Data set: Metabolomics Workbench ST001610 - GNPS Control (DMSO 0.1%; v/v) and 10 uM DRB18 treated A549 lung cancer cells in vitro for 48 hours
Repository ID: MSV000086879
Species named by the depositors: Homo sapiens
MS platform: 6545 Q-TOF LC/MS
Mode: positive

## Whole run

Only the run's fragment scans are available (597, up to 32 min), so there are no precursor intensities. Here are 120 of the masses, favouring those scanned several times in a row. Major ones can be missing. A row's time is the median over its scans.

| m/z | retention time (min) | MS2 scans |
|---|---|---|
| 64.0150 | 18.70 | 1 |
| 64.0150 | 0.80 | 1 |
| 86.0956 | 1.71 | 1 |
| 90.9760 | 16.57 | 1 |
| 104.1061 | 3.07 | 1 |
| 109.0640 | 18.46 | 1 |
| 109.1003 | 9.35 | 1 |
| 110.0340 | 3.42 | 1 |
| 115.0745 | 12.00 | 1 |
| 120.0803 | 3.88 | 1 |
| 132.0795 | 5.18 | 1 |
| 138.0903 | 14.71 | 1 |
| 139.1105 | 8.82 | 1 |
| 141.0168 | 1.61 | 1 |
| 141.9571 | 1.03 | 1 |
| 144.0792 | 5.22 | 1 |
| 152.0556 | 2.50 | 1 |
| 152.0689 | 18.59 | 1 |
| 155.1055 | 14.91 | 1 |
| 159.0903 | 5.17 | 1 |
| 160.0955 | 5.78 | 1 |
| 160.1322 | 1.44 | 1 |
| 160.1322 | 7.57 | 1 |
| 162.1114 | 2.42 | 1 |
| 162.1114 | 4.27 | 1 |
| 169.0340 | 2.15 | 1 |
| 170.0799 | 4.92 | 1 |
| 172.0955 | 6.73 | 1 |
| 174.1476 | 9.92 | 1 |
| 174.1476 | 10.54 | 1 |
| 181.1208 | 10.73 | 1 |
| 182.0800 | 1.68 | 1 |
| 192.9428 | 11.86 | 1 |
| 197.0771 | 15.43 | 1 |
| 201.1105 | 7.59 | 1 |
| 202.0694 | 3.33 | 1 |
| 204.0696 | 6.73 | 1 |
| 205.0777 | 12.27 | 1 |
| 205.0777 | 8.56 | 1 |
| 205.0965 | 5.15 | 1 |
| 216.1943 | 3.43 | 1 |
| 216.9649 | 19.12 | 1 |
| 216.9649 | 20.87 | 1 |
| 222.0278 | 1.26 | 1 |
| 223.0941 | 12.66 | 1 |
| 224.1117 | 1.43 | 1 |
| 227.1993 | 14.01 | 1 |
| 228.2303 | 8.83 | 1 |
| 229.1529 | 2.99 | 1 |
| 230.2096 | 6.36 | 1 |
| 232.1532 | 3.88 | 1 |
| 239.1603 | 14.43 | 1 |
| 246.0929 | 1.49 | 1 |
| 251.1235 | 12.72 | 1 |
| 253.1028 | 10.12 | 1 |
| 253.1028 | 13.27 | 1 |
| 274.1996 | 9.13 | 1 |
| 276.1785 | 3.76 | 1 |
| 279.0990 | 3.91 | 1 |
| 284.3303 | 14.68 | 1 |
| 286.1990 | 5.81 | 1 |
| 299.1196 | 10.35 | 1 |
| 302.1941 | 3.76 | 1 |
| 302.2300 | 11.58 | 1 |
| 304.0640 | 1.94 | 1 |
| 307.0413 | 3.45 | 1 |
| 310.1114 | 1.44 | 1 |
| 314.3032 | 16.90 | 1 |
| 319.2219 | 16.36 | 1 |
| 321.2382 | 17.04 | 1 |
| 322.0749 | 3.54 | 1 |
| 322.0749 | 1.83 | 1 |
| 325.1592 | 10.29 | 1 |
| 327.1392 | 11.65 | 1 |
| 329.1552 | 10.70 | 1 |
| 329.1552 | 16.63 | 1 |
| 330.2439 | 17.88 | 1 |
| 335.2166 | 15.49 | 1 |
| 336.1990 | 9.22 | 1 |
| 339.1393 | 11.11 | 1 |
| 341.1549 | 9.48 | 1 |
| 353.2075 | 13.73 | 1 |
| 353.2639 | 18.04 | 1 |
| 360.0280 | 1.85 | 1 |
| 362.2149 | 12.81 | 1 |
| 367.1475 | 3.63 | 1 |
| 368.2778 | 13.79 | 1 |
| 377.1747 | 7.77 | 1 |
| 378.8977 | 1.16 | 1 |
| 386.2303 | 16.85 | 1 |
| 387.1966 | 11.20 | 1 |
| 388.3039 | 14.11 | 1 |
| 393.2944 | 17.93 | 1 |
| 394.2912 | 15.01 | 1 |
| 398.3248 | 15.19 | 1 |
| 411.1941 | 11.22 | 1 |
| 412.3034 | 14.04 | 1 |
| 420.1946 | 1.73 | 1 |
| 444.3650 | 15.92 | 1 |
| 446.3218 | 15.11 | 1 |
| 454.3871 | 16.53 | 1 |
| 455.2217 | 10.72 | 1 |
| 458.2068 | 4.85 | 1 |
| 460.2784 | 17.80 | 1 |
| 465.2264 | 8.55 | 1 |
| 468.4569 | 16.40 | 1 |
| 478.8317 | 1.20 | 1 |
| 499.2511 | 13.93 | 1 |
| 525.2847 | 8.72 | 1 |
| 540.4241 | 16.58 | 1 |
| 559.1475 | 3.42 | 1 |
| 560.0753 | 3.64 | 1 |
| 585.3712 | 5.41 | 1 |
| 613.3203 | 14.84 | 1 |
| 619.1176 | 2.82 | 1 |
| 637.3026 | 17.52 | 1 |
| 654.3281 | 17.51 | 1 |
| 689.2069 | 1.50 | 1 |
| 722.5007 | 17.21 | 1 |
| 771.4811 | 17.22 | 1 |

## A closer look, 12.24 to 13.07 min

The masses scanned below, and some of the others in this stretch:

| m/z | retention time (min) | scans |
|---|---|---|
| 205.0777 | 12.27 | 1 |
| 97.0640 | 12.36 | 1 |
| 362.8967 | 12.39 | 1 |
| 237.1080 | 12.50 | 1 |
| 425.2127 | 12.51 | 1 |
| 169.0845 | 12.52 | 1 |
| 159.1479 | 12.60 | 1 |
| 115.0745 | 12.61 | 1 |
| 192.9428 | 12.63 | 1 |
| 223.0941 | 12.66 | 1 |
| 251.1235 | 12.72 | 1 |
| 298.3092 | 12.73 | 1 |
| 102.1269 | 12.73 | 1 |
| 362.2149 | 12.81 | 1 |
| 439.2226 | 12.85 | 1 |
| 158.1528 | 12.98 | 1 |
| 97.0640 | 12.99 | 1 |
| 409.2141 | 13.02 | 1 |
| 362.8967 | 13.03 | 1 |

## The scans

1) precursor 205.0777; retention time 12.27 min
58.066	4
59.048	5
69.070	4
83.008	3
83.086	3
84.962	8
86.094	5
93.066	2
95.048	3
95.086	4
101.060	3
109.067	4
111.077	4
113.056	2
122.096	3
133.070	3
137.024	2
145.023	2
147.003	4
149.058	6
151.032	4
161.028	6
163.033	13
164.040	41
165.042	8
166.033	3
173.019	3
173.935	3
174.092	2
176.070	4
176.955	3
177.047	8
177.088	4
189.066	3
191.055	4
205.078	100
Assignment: Best ion formula, uncertain: C11H13N2S+. This spectrum alone may not be enough to confirm it. (p = 0.72).
Assigned peaks: 58.066 = C3H8N+ | 69.070 = C5H9+ | 95.086 = C7H11+ | 151.032 = C7H7N2S+ | 161.028 = C9H7NS+• | 163.033 = C8H7N2S+ | 164.040 = C8H8N2S+• | 177.047 = C9H9N2S+ | 205.078 = precursor
Candidates for C11H12N2S [M+H]+, with the chance of each: 1-methyl-2-prop-2-enylsulfanylbenzimidazole, C=CCSc1nc2ccccc2n1C (13%) | not listed (87%)

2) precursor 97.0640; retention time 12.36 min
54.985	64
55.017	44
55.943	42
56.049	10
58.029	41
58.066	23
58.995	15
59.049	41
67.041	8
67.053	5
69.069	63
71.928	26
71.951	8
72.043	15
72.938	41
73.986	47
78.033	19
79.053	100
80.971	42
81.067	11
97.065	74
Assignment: C6H9O+; most likely C6H8O as [M+H]+. No structure assigned. Much of the strong signal is not assigned to this ion.

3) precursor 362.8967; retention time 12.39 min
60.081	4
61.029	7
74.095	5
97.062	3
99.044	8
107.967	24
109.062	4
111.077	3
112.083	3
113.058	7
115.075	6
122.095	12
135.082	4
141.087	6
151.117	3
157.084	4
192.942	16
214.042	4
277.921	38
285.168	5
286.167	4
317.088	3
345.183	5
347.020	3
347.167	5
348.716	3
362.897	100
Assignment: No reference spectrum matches. Formula: undetermined. Low-mass fragments fit 122.095 C8H12N+, 74.095 C4H12N+, 61.029 C2H5O2+, 60.081 C3H10N+.

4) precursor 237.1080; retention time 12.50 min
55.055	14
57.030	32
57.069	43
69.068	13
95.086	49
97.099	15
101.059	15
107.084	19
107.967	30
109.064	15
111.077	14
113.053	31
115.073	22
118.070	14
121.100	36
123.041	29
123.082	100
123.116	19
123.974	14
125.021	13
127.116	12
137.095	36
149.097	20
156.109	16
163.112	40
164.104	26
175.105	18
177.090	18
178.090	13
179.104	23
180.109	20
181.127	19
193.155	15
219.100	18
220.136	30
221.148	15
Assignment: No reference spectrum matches. Formula: undetermined. Low-mass fragments fit 123.116 C9H15+, 57.069 C4H9+.

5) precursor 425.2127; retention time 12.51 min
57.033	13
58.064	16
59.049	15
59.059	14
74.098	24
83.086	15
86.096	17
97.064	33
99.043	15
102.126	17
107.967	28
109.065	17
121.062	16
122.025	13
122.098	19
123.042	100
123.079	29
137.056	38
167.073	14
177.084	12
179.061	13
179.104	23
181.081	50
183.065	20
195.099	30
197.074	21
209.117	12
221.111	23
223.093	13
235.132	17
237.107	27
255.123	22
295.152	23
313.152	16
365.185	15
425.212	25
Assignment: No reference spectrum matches. Formula: undetermined. Low-mass fragments fit 86.096 C5H12N+, 83.086 C6H11+, 59.059 C2H7N2+, 59.049 C3H7O+, 58.064 C3H8N+, 57.033 C3H5O+. Commonly read as 86.096 (leucine or isoleucine immonium), though other structures fit.

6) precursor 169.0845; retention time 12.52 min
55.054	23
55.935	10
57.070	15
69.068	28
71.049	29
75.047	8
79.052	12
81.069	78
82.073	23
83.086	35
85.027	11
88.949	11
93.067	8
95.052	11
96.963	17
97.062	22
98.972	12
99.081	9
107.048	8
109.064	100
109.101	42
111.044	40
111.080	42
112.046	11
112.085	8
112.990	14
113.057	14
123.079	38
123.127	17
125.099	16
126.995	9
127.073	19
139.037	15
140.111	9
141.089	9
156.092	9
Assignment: Best ion formula, uncertain: C9H13O3+. This spectrum alone may not be enough to confirm it. (p = 0.72).
Assigned peaks: 55.054 = C4H7+ | 57.070 = C4H9+ | 71.049 = C4H7O+ | 81.069 = C6H9+ | 83.086 = C6H11+ | 85.027 = C4H5O2+ | 99.081 = C6H11O+ | 107.048 = C7H7O+ | 109.064 = C7H9O+ | 111.044 = C6H7O2+ | 111.080 = C7H11O+ | 123.079 = C8H11O+
Candidates for C9H12O3 [M+H]+, with the chance of each: 3-methyl-2-(3-oxobutyl)-2H-furan-5-one, CC(=O)CCC1OC(=O)C=C1C (25%) | 3,5-dimethyl-5-(2-oxopropyl)furan-2-one, CC(=O)CC1(C)C=C(C)C(=O)O1 (6%) | CC(=O)CCC1=C(C)COC1=O (in silico) (3%) | not listed (66%)

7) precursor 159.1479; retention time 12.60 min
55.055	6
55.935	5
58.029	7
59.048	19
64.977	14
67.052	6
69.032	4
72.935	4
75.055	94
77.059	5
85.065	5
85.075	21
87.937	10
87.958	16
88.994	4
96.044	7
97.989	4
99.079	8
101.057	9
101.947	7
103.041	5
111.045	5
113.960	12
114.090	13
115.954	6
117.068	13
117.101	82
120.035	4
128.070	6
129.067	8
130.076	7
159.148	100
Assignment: C8H19N2O+; most likely C8H18N2O as [M+H]+. No structure assigned. (p = 0.92).
Assigned peaks: 55.055 = C4H7+ | 58.029 = C2H4NO+ | 59.048 = C3H7O+ | 75.055 = C2H7N2O+ | 85.065 = C5H9O+ | 85.075 = C4H9N2+ | 114.090 = C6H12NO+ | 159.148 = precursor
Candidates for C8H18N2O [M+H]+, with the chance of each: methyl N,N'-di(propan-2-yl)carbamimidate, COC(=NC(C)C)NC(C)C (10%) | N-[methyl(propyl)amino]-N-propylformamide, CCCN(C)N(C=O)CCC (6%) | methyl N,N-di(propan-2-yl)carbamimidate, COC(=N)N(C(C)C)C(C)C (4%) | not listed (80%)

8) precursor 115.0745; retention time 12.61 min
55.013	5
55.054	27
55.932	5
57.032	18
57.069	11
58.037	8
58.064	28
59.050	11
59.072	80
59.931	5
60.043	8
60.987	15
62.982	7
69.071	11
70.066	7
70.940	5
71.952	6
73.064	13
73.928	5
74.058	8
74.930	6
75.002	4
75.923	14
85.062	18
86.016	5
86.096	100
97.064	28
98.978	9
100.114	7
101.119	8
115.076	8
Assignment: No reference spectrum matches. Formula: undetermined. Neutral losses: H2O to 97.064, C2H2O to 73.064, CH2O2 to 69.071, C2H4O2 to 55.054. Low-mass fragments fit 70.066 C4H8N+, 69.071 C5H9+, 59.050 C3H7O+, 58.064 C3H8N+, 57.069 C4H9+, 57.032 C3H5O+, 55.054 C4H7+.

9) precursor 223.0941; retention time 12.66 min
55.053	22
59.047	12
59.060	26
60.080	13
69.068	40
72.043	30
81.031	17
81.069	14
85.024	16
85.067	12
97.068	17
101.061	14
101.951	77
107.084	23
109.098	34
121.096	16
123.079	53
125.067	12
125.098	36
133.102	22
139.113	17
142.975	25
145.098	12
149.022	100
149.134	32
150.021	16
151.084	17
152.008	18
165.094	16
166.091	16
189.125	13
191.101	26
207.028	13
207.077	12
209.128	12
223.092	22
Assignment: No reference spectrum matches. Formula: undetermined. Low-mass fragments fit 121.096 C4H13N2O2+, 81.069 C6H9+, 72.043 C3H6NO+, 60.080 C3H10N+, 59.060 C2H7N2+, 55.053 C4H7+.

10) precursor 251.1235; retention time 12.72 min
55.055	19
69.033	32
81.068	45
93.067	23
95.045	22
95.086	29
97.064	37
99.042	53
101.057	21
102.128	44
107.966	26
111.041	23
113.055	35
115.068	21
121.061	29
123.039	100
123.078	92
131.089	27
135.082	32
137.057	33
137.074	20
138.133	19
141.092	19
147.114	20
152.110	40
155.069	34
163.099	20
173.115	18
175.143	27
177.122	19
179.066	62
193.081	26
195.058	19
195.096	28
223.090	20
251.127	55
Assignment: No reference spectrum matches. Formula: undetermined. Low-mass fragments fit 95.086 C7H11+.

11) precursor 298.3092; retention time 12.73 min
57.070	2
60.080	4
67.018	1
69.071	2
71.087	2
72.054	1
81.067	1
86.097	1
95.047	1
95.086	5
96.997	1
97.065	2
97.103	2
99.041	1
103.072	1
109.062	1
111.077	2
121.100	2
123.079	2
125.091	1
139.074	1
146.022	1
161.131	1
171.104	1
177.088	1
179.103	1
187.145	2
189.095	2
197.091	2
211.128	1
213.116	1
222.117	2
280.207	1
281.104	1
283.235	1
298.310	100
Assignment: Best ion formula, uncertain: C19H40NO+.

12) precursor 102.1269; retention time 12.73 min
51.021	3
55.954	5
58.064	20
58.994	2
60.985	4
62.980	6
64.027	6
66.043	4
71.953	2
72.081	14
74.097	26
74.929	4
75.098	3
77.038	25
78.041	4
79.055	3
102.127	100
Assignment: C6H16N+; most likely C6H15N as [M+H]+. No structure assigned.

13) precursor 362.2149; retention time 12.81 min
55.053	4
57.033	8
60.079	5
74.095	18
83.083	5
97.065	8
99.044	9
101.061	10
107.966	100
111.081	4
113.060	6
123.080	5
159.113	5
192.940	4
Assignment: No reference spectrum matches. Tentative formulas, best first: C21H32NO2S+ 0.16. Low-mass fragments fit 113.060 C6H9O2+, 97.065 C6H9O+, 74.095 C4H12N+, 57.033 C3H5O+.

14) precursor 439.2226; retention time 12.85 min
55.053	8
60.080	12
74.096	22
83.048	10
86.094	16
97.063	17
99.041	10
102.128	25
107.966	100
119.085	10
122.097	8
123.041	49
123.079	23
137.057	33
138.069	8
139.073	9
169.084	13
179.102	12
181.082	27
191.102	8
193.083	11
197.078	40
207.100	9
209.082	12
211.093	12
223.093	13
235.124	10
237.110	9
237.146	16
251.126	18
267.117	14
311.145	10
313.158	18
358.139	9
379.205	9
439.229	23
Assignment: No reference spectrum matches. Formula: undetermined. Low-mass fragments fit 119.085 C9H11+, 102.128 C6H16N+, 74.096 C4H12N+, 60.080 C3H10N+, 55.053 C4H7+.

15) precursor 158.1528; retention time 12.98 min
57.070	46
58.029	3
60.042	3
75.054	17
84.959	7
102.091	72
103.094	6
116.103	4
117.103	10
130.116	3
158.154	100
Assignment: Best ion formula, uncertain: C9H20NO+. This spectrum alone may not be enough to confirm it. (p = 0.82).
Assigned peaks: 57.070 = C4H9+ | 58.029 = C2H4NO+ | 102.091 = C5H12NO+ | 158.154 = precursor

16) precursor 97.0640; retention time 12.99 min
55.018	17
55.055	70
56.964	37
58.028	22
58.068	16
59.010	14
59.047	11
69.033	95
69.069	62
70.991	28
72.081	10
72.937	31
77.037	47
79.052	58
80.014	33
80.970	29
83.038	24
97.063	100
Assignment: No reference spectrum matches. Formula: undetermined. Neutral losses: CO to 69.069, C2H4 to 69.033, C2H2O to 55.055, C3H6 to 55.018. Low-mass fragments fit 69.069 C5H9+, 55.055 C4H7+, 55.018 C3H3O+.

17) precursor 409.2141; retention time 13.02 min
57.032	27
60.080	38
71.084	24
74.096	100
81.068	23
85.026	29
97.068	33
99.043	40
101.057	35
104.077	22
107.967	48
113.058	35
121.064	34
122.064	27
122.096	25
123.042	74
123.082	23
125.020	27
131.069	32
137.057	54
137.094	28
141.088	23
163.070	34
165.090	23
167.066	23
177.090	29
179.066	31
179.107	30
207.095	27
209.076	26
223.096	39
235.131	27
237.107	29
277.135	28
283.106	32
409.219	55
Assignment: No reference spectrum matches. Formula: undetermined. Low-mass fragments fit 122.096 C8H12N+, 74.096 C4H12N+, 60.080 C3H10N+.

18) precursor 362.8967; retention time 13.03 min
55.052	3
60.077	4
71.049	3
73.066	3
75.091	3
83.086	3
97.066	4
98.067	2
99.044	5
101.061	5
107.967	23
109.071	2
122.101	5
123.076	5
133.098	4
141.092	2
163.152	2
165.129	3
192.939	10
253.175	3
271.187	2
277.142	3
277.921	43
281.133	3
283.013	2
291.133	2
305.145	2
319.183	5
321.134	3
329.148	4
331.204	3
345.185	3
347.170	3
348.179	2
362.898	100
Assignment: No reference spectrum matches. Formula: undetermined. Low-mass fragments fit 99.044 C5H7O2+, 83.086 C6H11+, 75.091 C3H11N2+.

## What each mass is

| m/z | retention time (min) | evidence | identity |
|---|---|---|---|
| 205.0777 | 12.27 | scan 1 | tentatively C11H13N2S+ |
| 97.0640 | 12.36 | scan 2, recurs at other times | probably C6H8O [M+H]+ (the spectrum may be mixed) (perhaps background, or a peak's tail) |
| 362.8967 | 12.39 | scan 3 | not assigned |
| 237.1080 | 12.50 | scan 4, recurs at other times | not assigned (perhaps background, or a peak's tail) |
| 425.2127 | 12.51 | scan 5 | not assigned |
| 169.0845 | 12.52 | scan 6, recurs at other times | tentatively C9H13O3+ (perhaps background, or a peak's tail) |
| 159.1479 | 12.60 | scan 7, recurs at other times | probably C8H18N2O [M+H]+ (perhaps background, or a peak's tail) |
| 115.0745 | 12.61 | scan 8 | not assigned |
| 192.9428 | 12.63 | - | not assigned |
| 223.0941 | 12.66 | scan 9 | not assigned |
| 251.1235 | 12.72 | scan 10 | not assigned |
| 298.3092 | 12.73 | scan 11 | tentatively C19H40NO+ |
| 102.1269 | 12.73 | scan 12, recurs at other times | probably C6H15N [M+H]+ (perhaps background, or a peak's tail) |
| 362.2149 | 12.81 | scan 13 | not assigned |
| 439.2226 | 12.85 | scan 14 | not assigned |
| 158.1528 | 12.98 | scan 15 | tentatively C9H20NO+ |
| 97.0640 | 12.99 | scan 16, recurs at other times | not assigned (perhaps background, or a peak's tail) |
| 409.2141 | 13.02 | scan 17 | not assigned |
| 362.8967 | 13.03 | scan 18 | not assigned |